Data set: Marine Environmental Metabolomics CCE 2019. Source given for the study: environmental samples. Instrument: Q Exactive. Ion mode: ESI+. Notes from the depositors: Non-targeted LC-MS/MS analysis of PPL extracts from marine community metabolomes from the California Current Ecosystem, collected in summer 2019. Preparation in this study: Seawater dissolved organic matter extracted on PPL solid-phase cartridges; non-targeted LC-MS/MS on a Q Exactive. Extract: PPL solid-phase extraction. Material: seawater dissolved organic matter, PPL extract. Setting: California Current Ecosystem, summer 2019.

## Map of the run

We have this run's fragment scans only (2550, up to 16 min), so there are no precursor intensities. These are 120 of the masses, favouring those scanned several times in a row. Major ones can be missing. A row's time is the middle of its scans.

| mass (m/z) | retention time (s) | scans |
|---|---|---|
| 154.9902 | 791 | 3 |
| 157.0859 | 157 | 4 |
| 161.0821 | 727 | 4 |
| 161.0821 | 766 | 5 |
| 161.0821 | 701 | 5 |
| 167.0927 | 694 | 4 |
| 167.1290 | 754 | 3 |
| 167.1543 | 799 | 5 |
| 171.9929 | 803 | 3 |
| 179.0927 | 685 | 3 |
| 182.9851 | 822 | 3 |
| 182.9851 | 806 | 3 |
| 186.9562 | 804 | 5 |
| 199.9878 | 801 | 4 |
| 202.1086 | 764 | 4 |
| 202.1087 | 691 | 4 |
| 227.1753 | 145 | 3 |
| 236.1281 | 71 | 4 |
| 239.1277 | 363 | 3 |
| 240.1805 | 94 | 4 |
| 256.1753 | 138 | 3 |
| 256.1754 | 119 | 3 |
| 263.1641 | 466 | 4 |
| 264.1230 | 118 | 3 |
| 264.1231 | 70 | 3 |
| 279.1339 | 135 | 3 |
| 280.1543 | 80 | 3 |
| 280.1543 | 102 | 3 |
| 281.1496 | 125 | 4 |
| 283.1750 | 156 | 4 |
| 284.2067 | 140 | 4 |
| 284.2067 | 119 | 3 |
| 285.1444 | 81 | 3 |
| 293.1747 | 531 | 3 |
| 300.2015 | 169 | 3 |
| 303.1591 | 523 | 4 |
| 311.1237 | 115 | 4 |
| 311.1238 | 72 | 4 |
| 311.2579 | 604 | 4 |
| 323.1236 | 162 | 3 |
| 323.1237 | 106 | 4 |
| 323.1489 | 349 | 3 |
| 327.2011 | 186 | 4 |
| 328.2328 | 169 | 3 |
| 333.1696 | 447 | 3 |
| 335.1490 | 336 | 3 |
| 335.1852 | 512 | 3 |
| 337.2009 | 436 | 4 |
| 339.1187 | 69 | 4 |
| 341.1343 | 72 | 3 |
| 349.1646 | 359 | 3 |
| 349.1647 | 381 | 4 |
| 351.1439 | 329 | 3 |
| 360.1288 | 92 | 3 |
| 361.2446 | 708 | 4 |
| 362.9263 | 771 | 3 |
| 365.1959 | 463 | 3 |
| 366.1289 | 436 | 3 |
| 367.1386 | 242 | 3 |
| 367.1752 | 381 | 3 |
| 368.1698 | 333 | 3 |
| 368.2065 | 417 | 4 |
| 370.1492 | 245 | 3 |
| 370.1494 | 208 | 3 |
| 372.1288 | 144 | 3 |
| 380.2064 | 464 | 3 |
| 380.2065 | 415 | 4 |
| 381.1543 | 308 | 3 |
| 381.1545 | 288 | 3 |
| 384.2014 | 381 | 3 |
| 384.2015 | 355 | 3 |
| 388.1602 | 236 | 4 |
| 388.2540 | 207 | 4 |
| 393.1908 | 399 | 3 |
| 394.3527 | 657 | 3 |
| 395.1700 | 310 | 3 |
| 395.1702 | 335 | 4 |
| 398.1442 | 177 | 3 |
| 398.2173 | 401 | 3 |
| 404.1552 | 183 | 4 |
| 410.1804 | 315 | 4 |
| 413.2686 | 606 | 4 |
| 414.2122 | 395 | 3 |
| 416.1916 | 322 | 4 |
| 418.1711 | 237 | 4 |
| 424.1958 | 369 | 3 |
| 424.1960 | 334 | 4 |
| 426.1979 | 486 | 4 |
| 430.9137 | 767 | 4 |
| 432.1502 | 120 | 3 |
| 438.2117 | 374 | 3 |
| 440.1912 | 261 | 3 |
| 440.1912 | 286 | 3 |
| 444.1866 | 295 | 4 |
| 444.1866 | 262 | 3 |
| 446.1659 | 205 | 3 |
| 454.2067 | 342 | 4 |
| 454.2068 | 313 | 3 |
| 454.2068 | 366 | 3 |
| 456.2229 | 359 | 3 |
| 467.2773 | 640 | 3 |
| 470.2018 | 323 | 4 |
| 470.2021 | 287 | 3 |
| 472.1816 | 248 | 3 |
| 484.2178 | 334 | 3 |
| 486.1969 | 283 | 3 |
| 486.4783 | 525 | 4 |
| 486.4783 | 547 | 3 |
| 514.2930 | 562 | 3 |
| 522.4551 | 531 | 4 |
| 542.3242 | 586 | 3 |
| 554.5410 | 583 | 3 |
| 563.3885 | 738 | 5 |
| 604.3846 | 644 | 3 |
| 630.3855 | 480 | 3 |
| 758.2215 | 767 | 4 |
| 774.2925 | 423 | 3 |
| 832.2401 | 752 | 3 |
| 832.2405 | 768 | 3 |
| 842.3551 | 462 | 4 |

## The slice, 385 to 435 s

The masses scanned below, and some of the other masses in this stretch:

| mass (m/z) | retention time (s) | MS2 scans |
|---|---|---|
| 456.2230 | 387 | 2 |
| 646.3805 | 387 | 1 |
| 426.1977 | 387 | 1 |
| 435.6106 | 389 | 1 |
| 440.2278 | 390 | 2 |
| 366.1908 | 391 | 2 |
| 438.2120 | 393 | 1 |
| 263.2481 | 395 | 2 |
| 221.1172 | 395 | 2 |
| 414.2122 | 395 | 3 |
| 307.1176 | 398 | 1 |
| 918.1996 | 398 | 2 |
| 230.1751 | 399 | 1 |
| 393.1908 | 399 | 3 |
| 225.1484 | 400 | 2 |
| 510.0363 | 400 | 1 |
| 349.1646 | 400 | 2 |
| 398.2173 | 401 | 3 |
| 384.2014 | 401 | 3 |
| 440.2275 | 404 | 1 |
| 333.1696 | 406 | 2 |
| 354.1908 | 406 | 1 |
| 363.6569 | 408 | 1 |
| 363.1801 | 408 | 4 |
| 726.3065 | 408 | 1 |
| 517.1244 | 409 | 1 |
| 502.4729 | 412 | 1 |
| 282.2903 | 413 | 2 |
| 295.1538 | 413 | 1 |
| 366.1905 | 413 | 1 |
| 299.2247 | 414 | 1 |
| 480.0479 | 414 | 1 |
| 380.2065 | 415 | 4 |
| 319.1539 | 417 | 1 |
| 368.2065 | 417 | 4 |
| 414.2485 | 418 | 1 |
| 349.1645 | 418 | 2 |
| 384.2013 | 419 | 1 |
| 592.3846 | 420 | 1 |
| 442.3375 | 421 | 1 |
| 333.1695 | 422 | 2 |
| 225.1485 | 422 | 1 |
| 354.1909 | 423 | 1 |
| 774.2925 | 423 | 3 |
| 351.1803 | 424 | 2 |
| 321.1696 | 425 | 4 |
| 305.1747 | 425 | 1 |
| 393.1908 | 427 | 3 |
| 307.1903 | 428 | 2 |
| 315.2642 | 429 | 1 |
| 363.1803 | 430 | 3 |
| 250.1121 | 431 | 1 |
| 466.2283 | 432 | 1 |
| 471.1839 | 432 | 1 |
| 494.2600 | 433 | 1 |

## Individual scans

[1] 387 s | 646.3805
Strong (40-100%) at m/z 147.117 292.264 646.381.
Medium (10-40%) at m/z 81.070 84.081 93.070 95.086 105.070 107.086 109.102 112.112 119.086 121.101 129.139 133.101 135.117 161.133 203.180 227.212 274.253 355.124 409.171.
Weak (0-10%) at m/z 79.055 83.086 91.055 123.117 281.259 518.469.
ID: Low-mass fragments fit 161.133 C12H17+, 147.117 C11H15+, 135.117 C10H15+, 129.139 C7H17N2+, 123.117 C9H15+, 119.086 C9H11+, 112.112 C7H14N+, 109.102 C8H13+, 107.086 C8H11+, 105.070 C8H9+, 95.086 C7H11+, 93.070 C7H9+, 91.055 C7H7+, 84.081 C5H10N+, 83.086 C6H11+, 81.070 C6H9+, 79.055 C6H7+.

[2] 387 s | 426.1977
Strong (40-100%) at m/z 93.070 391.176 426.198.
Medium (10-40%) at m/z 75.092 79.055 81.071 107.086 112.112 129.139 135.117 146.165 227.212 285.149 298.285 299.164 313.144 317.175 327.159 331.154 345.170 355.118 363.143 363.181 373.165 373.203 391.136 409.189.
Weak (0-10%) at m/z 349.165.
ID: Low-mass fragments fit 146.165 C7H20N3+, 135.117 C10H15+, 129.139 C7H17N2+, 112.112 C7H14N+, 107.086 C8H11+, 93.070 C7H9+, 81.071 C6H9+, 79.055 C6H7+, 75.092 C3H11N2+.

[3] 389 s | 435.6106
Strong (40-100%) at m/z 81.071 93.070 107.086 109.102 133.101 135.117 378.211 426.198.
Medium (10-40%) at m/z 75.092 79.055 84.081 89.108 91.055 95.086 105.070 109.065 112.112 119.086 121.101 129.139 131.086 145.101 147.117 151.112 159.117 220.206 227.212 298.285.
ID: Low-mass fragments fit 151.112 C10H15O+, 147.117 C11H15+, 135.117 C10H15+, 131.086 C10H11+, 129.139 C7H17N2+, 119.086 C9H11+, 112.112 C7H14N+, 109.102 C8H13+, 109.065 C7H9O+, 107.086 C8H11+, 105.070 C8H9+, 95.086 C7H11+, 93.070 C7H9+, 91.055 C7H7+, 89.108 C4H13N2+, 84.081 C5H10N+, 81.071 C6H9+, 79.055 C6H7+, 75.092 C3H11N2+. Often a marker: 91.055 (benzyl or tropylium), 84.081 (lysine or pipecolate immonium); isomers are possible.

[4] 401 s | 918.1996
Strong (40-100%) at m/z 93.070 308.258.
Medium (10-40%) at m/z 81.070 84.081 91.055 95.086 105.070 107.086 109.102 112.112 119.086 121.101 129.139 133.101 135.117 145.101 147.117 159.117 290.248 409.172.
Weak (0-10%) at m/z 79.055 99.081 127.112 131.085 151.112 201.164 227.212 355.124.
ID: Low-mass fragments fit 151.112 C10H15O+, 147.117 C11H15+, 135.117 C10H15+, 131.085 C10H11+, 129.139 C7H17N2+, 127.112 C8H15O+, 119.086 C9H11+, 112.112 C7H14N+, 109.102 C8H13+, 107.086 C8H11+, 105.070 C8H9+, 99.081 C6H11O+, 95.086 C7H11+, 93.070 C7H9+, 91.055 C7H7+, 84.081 C5H10N+, 81.070 C6H9+, 79.055 C6H7+. Often a marker: 84.081 (lysine or pipecolate immonium); isomers are possible.

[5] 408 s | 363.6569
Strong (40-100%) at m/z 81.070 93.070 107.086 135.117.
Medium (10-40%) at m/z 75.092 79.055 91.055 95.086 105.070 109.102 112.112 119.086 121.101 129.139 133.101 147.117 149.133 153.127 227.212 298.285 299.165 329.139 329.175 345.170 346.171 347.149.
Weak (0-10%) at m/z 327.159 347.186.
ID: Low-mass fragments fit 153.127 C10H17O+, 149.133 C11H17+, 147.117 C11H15+, 135.117 C10H15+, 129.139 C7H17N2+, 119.086 C9H11+, 112.112 C7H14N+, 109.102 C8H13+, 107.086 C8H11+, 105.070 C8H9+, 95.086 C7H11+, 93.070 C7H9+, 91.055 C7H7+, 81.070 C6H9+, 79.055 C6H7+, 75.092 C3H11N2+.

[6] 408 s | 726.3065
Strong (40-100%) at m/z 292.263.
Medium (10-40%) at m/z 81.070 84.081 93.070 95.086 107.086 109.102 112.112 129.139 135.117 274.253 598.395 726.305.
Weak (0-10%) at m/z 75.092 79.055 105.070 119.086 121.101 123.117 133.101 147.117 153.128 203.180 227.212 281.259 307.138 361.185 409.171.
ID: Low-mass fragments fit 135.117 C10H15+, 129.139 C7H17N2+, 123.117 C9H15+, 119.086 C9H11+, 112.112 C7H14N+, 109.102 C8H13+, 107.086 C8H11+, 105.070 C8H9+, 95.086 C7H11+, 93.070 C7H9+, 84.081 C5H10N+, 81.070 C6H9+, 79.055 C6H7+.

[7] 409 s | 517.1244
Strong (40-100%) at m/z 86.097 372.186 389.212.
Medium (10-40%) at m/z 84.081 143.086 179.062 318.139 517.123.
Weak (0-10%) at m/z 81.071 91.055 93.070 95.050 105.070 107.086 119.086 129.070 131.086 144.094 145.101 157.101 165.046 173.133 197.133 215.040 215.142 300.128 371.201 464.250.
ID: Low-mass fragments fit 173.133 C13H17+, 157.101 C12H13+, 143.086 C11H11+, 131.086 C10H11+, 119.086 C9H11+, 107.086 C8H11+, 105.070 C8H9+, 86.097 C5H12N+, 84.081 C5H10N+, 81.071 C6H9+. Often a marker: 86.097 (leucine or isoleucine immonium); isomers are possible.

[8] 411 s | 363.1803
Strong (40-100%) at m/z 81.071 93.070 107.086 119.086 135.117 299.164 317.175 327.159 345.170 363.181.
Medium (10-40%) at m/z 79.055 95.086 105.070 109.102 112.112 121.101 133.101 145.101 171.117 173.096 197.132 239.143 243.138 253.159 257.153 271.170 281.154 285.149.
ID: Ion formula C20H27O6+; adduct and structure open.
Peaks:
  79.055 = C6H7+
  81.071 = C6H9+
  93.070 = C7H9+
  95.086 = C7H11+
  105.070 = C8H9+
  107.086 = C8H11+
  109.102 = C8H13+
  119.086 = C9H11+
  135.117 = C10H15+
  171.117 = C13H15+ loss of C7H12O6
  173.096 = C12H13O+ loss of C8H14O5
  197.132 = C15H17+ loss of C5H10O6
  243.138 = C16H19O2+ loss of C4H8O4
  253.159 = C18H21O+ loss of C2H6O5
  271.170 = C18H23O2+ loss of C2H4O4
  281.154 = C19H21O2+
  285.149 = C18H21O3+ loss of C2H6O3
  317.175 = C19H25O4+ loss of CH2O2
  327.159 = C20H23O4+ loss of 2 H2O
  345.170 = C20H25O5+ loss of H2O
  363.181 = precursor

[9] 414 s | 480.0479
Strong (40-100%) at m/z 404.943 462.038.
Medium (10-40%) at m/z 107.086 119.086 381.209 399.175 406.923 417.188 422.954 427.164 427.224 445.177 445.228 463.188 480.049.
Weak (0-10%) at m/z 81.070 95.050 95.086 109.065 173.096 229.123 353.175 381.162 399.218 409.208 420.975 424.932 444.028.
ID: Precursor loses H2O to 462.038. Low-mass fragments fit 119.086 C9H11+, 109.065 C7H9O+, 107.086 C8H11+, 95.086 C7H11+, 95.050 C6H7O+, 81.070 C6H9+. Formula candidates: C24H15ClNO8+ 0.35.

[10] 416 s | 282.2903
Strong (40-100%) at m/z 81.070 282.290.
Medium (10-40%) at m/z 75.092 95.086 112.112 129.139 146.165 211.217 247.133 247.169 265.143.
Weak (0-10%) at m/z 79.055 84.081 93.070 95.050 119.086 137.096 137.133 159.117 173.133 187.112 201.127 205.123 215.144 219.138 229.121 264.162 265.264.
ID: Likely formula C17H35N3 ([M+H]+, ion C17H36N3+).
Structure candidates for C17H35N3 [M+H]+, most likely first:
  CC(C)=CCCC(C)=CCNCCCNCCCCN (in silico) 8%
  CC(C)=CCCC(C)=CCNCCCCNCCCN (in silico) 6%
  something else 86%
Peaks:
  75.092 = C3H11N2+
  79.055 = C6H7+
  81.070 = C6H9+
  84.081 = C5H10N+ loss of C12H26N2
  93.070 = C7H9+
  95.086 = C7H11+ loss of C10H25N3
  112.112 = C7H14N+ loss of C10H22N2
  119.086 = C9H11+
  129.139 = C7H17N2+ loss of C10H19N
  137.133 = C10H17+ loss of C7H19N3
  146.165 = C7H20N3+ loss of C10H16
  211.217 = C13H27N2+ loss of C4H9N
  265.264 = C17H33N2+ loss of NH3
  282.290 = precursor

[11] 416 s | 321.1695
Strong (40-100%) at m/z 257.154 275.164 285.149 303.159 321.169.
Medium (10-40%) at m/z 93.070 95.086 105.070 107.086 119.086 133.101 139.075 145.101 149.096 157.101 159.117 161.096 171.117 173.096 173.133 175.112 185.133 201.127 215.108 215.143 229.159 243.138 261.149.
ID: Ion formula C18H25O5+; adduct and structure open.
Peaks:
  93.070 = C7H9+
  95.086 = C7H11+
  105.070 = C8H9+
  107.086 = C8H11+
  119.086 = C9H11+
  139.075 = C8H11O2+ loss of C10H14O3
  149.096 = C10H13O+ loss of C8H12O4
  157.101 = C12H13+ loss of C6H12O5
  159.117 = C12H15+ loss of C6H10O5
  161.096 = C11H13O+ loss of C7H12O4
  171.117 = C13H15+ loss of C5H10O5
  173.096 = C12H13O+ loss of C6H12O4
  173.133 = C13H17+ loss of C5H8O5
  175.112 = C12H15O+ loss of C6H10O4
  185.133 = C14H17+ loss of C4H8O5
  201.127 = C14H17O+ loss of C4H8O4
  215.108 = C14H15O2+ loss of C4H10O3
  215.143 = C15H19O+ loss of C3H6O4
  229.159 = C16H21O+ loss of C2H4O4
  243.138 = C16H19O2+ loss of C2H6O3
  257.154 = C17H21O2+ loss of CH2O2 + H2O
  261.149 = C16H21O3+ loss of C2H4O2
  275.164 = C17H23O3+ loss of CH2O2
  285.149 = C18H21O3+ loss of 2 H2O
  303.159 = C18H23O4+ loss of H2O
  321.169 = precursor

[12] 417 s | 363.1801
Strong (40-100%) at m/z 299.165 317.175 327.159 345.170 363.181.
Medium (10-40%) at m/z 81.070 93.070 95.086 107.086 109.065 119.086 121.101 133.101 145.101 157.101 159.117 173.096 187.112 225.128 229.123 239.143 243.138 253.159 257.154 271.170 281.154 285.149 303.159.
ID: Ion formula C20H27O6+; adduct and structure open.
Peaks:
  81.070 = C6H9+
  93.070 = C7H9+
  95.086 = C7H11+
  107.086 = C8H11+
  109.065 = C7H9O+
  119.086 = C9H11+
  157.101 = C12H13+
  159.117 = C12H15+
  173.096 = C12H13O+ loss of C8H14O5
  187.112 = C13H15O+ loss of C7H12O5
  225.128 = C16H17O+ loss of C4H10O5
  229.123 = C15H17O2+ loss of C5H10O4
  239.143 = C17H19O+ loss of C3H8O5
  243.138 = C16H19O2+ loss of C4H8O4
  253.159 = C18H21O+ loss of C2H6O5
  257.154 = C17H21O2+ loss of C3H6O4
  271.170 = C18H23O2+ loss of C2H4O4
  281.154 = C19H21O2+
  285.149 = C18H21O3+ loss of C2H6O3
  299.165 = C19H23O3+ loss of CH2O2 + H2O
  303.159 = C18H23O4+ loss of C2H4O2
  317.175 = C19H25O4+ loss of CH2O2
  327.159 = C20H23O4+ loss of 2 H2O
  345.170 = C20H25O5+ loss of H2O
  363.181 = precursor

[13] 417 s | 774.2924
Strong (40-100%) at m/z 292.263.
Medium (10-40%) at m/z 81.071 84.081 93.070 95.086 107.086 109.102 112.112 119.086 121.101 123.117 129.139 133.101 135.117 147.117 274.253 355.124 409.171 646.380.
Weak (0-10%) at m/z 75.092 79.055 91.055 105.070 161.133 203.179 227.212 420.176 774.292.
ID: Low-mass fragments fit 147.117 C11H15+, 135.117 C10H15+, 129.139 C7H17N2+, 123.117 C9H15+, 119.086 C9H11+, 112.112 C7H14N+, 109.102 C8H13+, 107.086 C8H11+, 105.070 C8H9+, 95.086 C7H11+, 93.070 C7H9+, 84.081 C5H10N+, 81.071 C6H9+, 79.055 C6H7+, 75.092 C3H11N2+. Often a marker: 84.081 (lysine or pipecolate immonium); isomers are possible.

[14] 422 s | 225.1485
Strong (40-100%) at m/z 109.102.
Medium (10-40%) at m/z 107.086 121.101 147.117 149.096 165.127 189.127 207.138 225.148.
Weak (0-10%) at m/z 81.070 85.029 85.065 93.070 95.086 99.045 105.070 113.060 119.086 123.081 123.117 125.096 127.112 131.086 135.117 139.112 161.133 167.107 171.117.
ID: Likely formula C13H20O3 ([M+H]+, ion C13H21O3+).
Peaks:
  81.070 = C6H9+ loss of C7H12O3
  85.029 = C4H5O2+ loss of C9H16O
  85.065 = C5H9O+ loss of C8H12O2
  93.070 = C7H9+ loss of C6H12O3
  95.086 = C7H11+ loss of C6H10O3
  99.045 = C5H7O2+ loss of C8H14O
  105.070 = C8H9+ loss of C5H12O3
  107.086 = C8H11+ loss of C5H10O3
  109.102 = C8H13+ loss of C5H8O3
  113.060 = C6H9O2+ loss of C7H12O
  119.086 = C9H11+ loss of C4H10O3
  123.081 = C8H11O+ loss of C5H10O2
  123.117 = C9H15+ loss of C4H6O3
  127.112 = C8H15O+ loss of C5H6O2
  131.086 = C10H11+
  135.117 = C10H15+ loss of C3H6O3
  139.112 = C9H15O+ loss of C4H6O2
  147.117 = C11H15+ loss of C2H6O3
  149.096 = C10H13O+ loss of C3H8O2
  161.133 = C12H17+ loss of CH2O2 + H2O
  165.127 = C11H17O+ loss of C2H4O2
  167.107 = C10H15O2+ loss of C3H6O
  171.117 = C13H15+ loss of 3 H2O
  189.127 = C13H17O+ loss of 2 H2O
  207.138 = C13H19O2+ loss of H2O
  225.148 = precursor

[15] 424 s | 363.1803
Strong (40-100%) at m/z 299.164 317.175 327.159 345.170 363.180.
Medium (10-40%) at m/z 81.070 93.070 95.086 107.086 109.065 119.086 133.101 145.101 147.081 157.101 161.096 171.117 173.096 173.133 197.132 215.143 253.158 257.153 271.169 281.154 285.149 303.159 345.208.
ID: Likely formula C20H26O6 ([M+H]+, ion C20H27O6+).
Peaks:
  81.070 = C6H9+
  93.070 = C7H9+
  95.086 = C7H11+
  107.086 = C8H11+
  109.065 = C7H9O+
  119.086 = C9H11+
  147.081 = C10H11O+
  157.101 = C12H13+
  161.096 = C11H13O+
  171.117 = C13H15+ loss of C7H12O6
  173.096 = C12H13O+ loss of C8H14O5
  173.133 = C13H17+ loss of C7H10O6
  197.132 = C15H17+ loss of C5H10O6
  281.154 = C19H21O2+
  285.149 = C18H21O3+ loss of C2H6O3
  299.164 = C19H23O3+ loss of CH2O2 + H2O
  303.159 = C18H23O4+ loss of C2H4O2
  317.175 = C19H25O4+ loss of CH2O2
  345.170 = C20H25O5+ loss of H2O
  363.180 = precursor

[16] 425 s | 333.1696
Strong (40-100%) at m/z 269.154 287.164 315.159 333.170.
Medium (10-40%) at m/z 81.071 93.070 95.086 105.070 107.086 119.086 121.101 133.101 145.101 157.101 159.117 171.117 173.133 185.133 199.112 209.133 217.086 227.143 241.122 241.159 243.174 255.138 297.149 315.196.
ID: Ion formula C19H25O5+; adduct and structure open.
Peaks:
  81.071 = C6H9+
  93.070 = C7H9+
  95.086 = C7H11+
  105.070 = C8H9+
  107.086 = C8H11+
  119.086 = C9H11+
  157.101 = C12H13+ loss of C7H12O5
  159.117 = C12H15+ loss of C7H10O5
  171.117 = C13H15+ loss of C6H10O5
  173.133 = C13H17+ loss of C6H8O5
  185.133 = C14H17+ loss of C5H8O5
  199.112 = C14H15O+ loss of C5H10O4
  209.133 = C16H17+ loss of C3H8O5
  217.086 = C13H13O3+ loss of C6H12O2
  227.143 = C16H19O+ loss of C3H6O4
  241.122 = C16H17O2+ loss of C3H8O3
  241.159 = C17H21O+ loss of C2H4O4
  243.174 = C17H23O+ loss of C2H2O4
  269.154 = C18H21O2+ loss of CH2O2 + H2O
  287.164 = C18H23O3+ loss of CH2O2
  297.149 = C19H21O3+ loss of 2 H2O
  315.159 = C19H23O4+ loss of H2O
  333.170 = precursor

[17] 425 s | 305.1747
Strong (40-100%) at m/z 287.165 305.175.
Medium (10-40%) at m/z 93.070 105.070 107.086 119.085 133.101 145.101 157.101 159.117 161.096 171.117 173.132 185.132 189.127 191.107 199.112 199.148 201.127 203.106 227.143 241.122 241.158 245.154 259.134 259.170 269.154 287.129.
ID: Ion formula C18H25O4+; adduct and structure open.
Peaks:
  93.070 = C7H9+
  105.070 = C8H9+
  107.086 = C8H11+ loss of C10H14O4
  119.085 = C9H11+ loss of C9H14O4
  157.101 = C12H13+ loss of C6H12O4
  159.117 = C12H15+ loss of C6H10O4
  161.096 = C11H13O+ loss of C7H12O3
  171.117 = C13H15+ loss of C5H10O4
  173.132 = C13H17+ loss of C5H8O4
  185.132 = C14H17+ loss of C4H8O4
  189.127 = C13H17O+ loss of C5H8O3
  191.107 = C12H15O2+ loss of C6H10O2
  199.112 = C14H15O+ loss of C4H10O3
  199.148 = C15H19+ loss of C3H6O4
  203.106 = C13H15O2+ loss of C5H10O2
  241.122 = C16H17O2+
  245.154 = C16H21O2+ loss of C2H4O2
  259.134 = C16H19O3+ loss of C2H6O
  259.170 = C17H23O2+ loss of CH2O2
  269.154 = C18H21O2+ loss of 2 H2O
  287.165 = C18H23O3+ loss of H2O
  305.175 = precursor

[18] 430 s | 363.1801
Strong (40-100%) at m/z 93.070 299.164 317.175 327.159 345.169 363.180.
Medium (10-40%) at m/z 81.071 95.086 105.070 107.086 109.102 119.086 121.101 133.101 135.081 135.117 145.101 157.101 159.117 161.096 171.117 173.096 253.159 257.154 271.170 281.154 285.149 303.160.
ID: Likely formula C20H26O6 ([M+H]+, ion C20H27O6+).
Peaks:
  81.071 = C6H9+
  93.070 = C7H9+
  95.086 = C7H11+
  105.070 = C8H9+
  107.086 = C8H11+
  109.102 = C8H13+
  119.086 = C9H11+
  135.081 = C9H11O+
  135.117 = C10H15+
  157.101 = C12H13+
  159.117 = C12H15+
  161.096 = C11H13O+
  171.117 = C13H15+ loss of C7H12O6
  173.096 = C12H13O+ loss of C8H14O5
  253.159 = C18H21O+ loss of C2H6O5
  257.154 = C17H21O2+ loss of C3H6O4
  271.170 = C18H23O2+ loss of C2H4O4
  281.154 = C19H21O2+
  285.149 = C18H21O3+ loss of C2H6O3
  303.160 = C18H23O4+ loss of C2H4O2
  363.180 = precursor

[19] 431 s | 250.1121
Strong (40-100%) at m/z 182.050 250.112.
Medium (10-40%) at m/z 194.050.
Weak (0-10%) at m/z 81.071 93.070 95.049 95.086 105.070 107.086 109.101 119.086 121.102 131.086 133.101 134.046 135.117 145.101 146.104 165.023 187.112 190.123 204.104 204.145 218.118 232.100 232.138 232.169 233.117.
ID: [M+H]+ of C11H15N5S; best candidate, uncertain: N-(3-methylbut-2-enyl)-2-methylsulfanyl-7H-purin-6-amine, CSc1nc(NCC=C(C)C)c2[nH]cnc2n1.
Structure candidates for C11H15N5S [M+H]+, most likely first:
  N-(3-methylbut-2-enyl)-2-methylsulfanyl-7H-purin-6-amine, CSc1nc(NCC=C(C)C)c2[nH]cnc2n1 55%
  something else 45%
Peaks:
  81.071 = C6H9+ loss of C5H7N5S
  134.046 = C5H4N5+ loss of C6H12S
  182.050 = C6H8N5S+ loss of C5H8
  194.050 = C7H8N5S+ loss of C4H8
  250.112 = precursor

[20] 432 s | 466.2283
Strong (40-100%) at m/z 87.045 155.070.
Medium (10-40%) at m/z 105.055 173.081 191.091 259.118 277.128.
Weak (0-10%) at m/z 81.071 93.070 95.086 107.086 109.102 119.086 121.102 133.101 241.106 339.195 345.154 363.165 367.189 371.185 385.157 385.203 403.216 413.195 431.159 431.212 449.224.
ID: [M+NH4]+ of C20H32O11, probably CC(O)CC(=O)OC(C)CC(=O)OC(C)CC(=O)OC(C)CC(=O)OC(C)CC(=O)O. Likely class: Carboxylic acids and derivatives.
Structure candidates for C20H32O11 [M+NH4]+, most likely first:
  CC(O)CC(=O)OC(C)CC(=O)OC(C)CC(=O)OC(C)CC(=O)OC(C)CC(=O)O 73%
  something else 27%
Peaks:
  87.045 = C4H7O2+
  105.055 = C4H9O3+
  155.070 = C8H11O3+
  173.081 = C8H13O4+
  191.091 = C8H15O5+
  259.118 = C12H19O6+

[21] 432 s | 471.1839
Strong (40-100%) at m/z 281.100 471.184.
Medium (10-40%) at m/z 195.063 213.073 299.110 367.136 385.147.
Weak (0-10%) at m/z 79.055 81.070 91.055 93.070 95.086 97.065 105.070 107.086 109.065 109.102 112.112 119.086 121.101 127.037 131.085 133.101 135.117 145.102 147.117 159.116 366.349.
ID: Elutes with scan 20, and the two masses fit one molecule, C20H32O11, as [M+NH4]+ there and [M+Na]+ here. The ion is then C20H32NaO11+.

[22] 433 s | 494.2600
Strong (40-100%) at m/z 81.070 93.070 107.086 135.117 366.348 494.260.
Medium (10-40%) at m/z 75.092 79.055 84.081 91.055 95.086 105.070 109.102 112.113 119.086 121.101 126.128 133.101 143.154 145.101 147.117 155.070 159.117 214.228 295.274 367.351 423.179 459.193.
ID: Best ion formula, uncertain: C22H40NO11+. The call may need more than this one scan.
Peaks:
  79.055 = C6H7+
  81.070 = C6H9+
  91.055 = C7H7+
  93.070 = C7H9+
  95.086 = C7H11+
  105.070 = C8H9+
  107.086 = C8H11+
  109.102 = C8H13+
  119.086 = C9H11+
  135.117 = C10H15+
  147.117 = C11H15+
  155.070 = C8H11O3+
  159.117 = C12H15+
  494.260 = precursor

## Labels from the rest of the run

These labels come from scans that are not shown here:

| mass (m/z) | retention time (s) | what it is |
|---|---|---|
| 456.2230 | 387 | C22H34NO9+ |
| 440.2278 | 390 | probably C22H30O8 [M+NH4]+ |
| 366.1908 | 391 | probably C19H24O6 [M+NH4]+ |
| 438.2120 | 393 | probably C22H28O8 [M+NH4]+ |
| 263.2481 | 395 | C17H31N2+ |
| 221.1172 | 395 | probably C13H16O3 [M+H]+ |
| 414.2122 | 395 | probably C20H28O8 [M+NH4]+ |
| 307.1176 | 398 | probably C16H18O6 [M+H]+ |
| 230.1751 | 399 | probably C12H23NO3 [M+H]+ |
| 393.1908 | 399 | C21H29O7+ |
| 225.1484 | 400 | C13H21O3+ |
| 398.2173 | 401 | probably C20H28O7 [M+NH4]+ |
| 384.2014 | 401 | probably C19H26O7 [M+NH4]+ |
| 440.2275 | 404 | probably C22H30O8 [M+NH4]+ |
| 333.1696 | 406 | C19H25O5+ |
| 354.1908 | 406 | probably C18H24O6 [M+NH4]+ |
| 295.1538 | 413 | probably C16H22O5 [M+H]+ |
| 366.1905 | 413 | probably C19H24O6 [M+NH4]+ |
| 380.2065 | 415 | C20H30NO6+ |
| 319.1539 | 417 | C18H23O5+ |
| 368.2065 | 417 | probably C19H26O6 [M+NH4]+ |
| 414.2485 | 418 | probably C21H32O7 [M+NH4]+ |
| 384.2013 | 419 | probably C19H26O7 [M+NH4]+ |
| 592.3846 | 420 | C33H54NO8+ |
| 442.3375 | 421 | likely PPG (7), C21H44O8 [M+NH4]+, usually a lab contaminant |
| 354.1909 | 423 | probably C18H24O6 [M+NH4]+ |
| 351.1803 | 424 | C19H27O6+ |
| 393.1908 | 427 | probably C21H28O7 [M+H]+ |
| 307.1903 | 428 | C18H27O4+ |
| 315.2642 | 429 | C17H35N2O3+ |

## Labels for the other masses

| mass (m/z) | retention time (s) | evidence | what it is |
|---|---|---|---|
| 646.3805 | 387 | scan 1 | unknown |
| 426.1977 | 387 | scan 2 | unknown |
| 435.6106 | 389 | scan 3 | unknown |
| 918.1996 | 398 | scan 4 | unknown |
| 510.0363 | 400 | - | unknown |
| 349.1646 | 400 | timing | probably [M+H-H2O]+ of the molecule that gives 384.2014 (C19H26O7) |
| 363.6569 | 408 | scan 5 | unknown |
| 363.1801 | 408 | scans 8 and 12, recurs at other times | C20H27O6+ (perhaps background, or a peak's tail) |
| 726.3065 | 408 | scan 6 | unknown |
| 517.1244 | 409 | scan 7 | unknown |
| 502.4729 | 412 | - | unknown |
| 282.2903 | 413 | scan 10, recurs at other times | probably C17H35N3 [M+H]+ (perhaps background, or a peak's tail) |
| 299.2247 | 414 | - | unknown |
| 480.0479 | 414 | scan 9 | unknown |
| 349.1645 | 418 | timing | probably [M+H-H2O]+ of the molecule that gives 384.2013 (C19H26O7) |
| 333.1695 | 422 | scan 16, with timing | probably [M+H-H2O]+ of the molecule that gives 368.2065 (C19H26O6) |
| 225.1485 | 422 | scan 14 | probably C13H20O3 [M+H]+ |
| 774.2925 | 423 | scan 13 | unknown |
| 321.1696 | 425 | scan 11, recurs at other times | C18H25O5+ (perhaps background, or a peak's tail) |
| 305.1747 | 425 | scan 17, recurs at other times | C18H25O4+ (perhaps background, or a peak's tail) |
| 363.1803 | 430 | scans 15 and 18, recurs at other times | probably C20H26O6 [M+H]+ (perhaps background, or a peak's tail) |
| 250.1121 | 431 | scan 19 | tentatively N-(3-methylbut-2-enyl)-2-methylsulfanyl-7H-purin-6-amine, C11H15N5S [M+H]+ |
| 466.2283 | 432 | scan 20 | likely CC(O)CC(=O)OC(C)CC(=O)OC(C)CC(=O)OC(C)CC(=O)OC(C)CC(=O)O, C20H32O11 [M+NH4]+ |
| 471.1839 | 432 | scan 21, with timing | probably [M+Na]+ of the molecule that gives 466.2283 (C20H32O11) |
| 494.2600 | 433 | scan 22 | tentatively C22H40NO11+ |

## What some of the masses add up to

- At 401 s, 2 masses probably come from one molecule, C19H26O7: 384.2014 [M+NH4]+ and 349.1646 [M+H-H2O]+.
- At 417 s, 2 masses probably come from one molecule, C19H26O6: 368.2065 [M+NH4]+ and 333.1695 [M+H-H2O]+.
- At 419 s, 2 masses probably come from one molecule, C19H26O7: 384.2013 [M+NH4]+ and 349.1645 [M+H-H2O]+.
- At 432 s, 2 masses probably come from one molecule, likely CC(O)CC(=O)OC(C)CC(=O)OC(C)CC(=O)OC(C)CC(=O)OC(C)CC(=O)O (C20H32O11): 466.2283 [M+NH4]+ and 471.1839 [M+Na]+.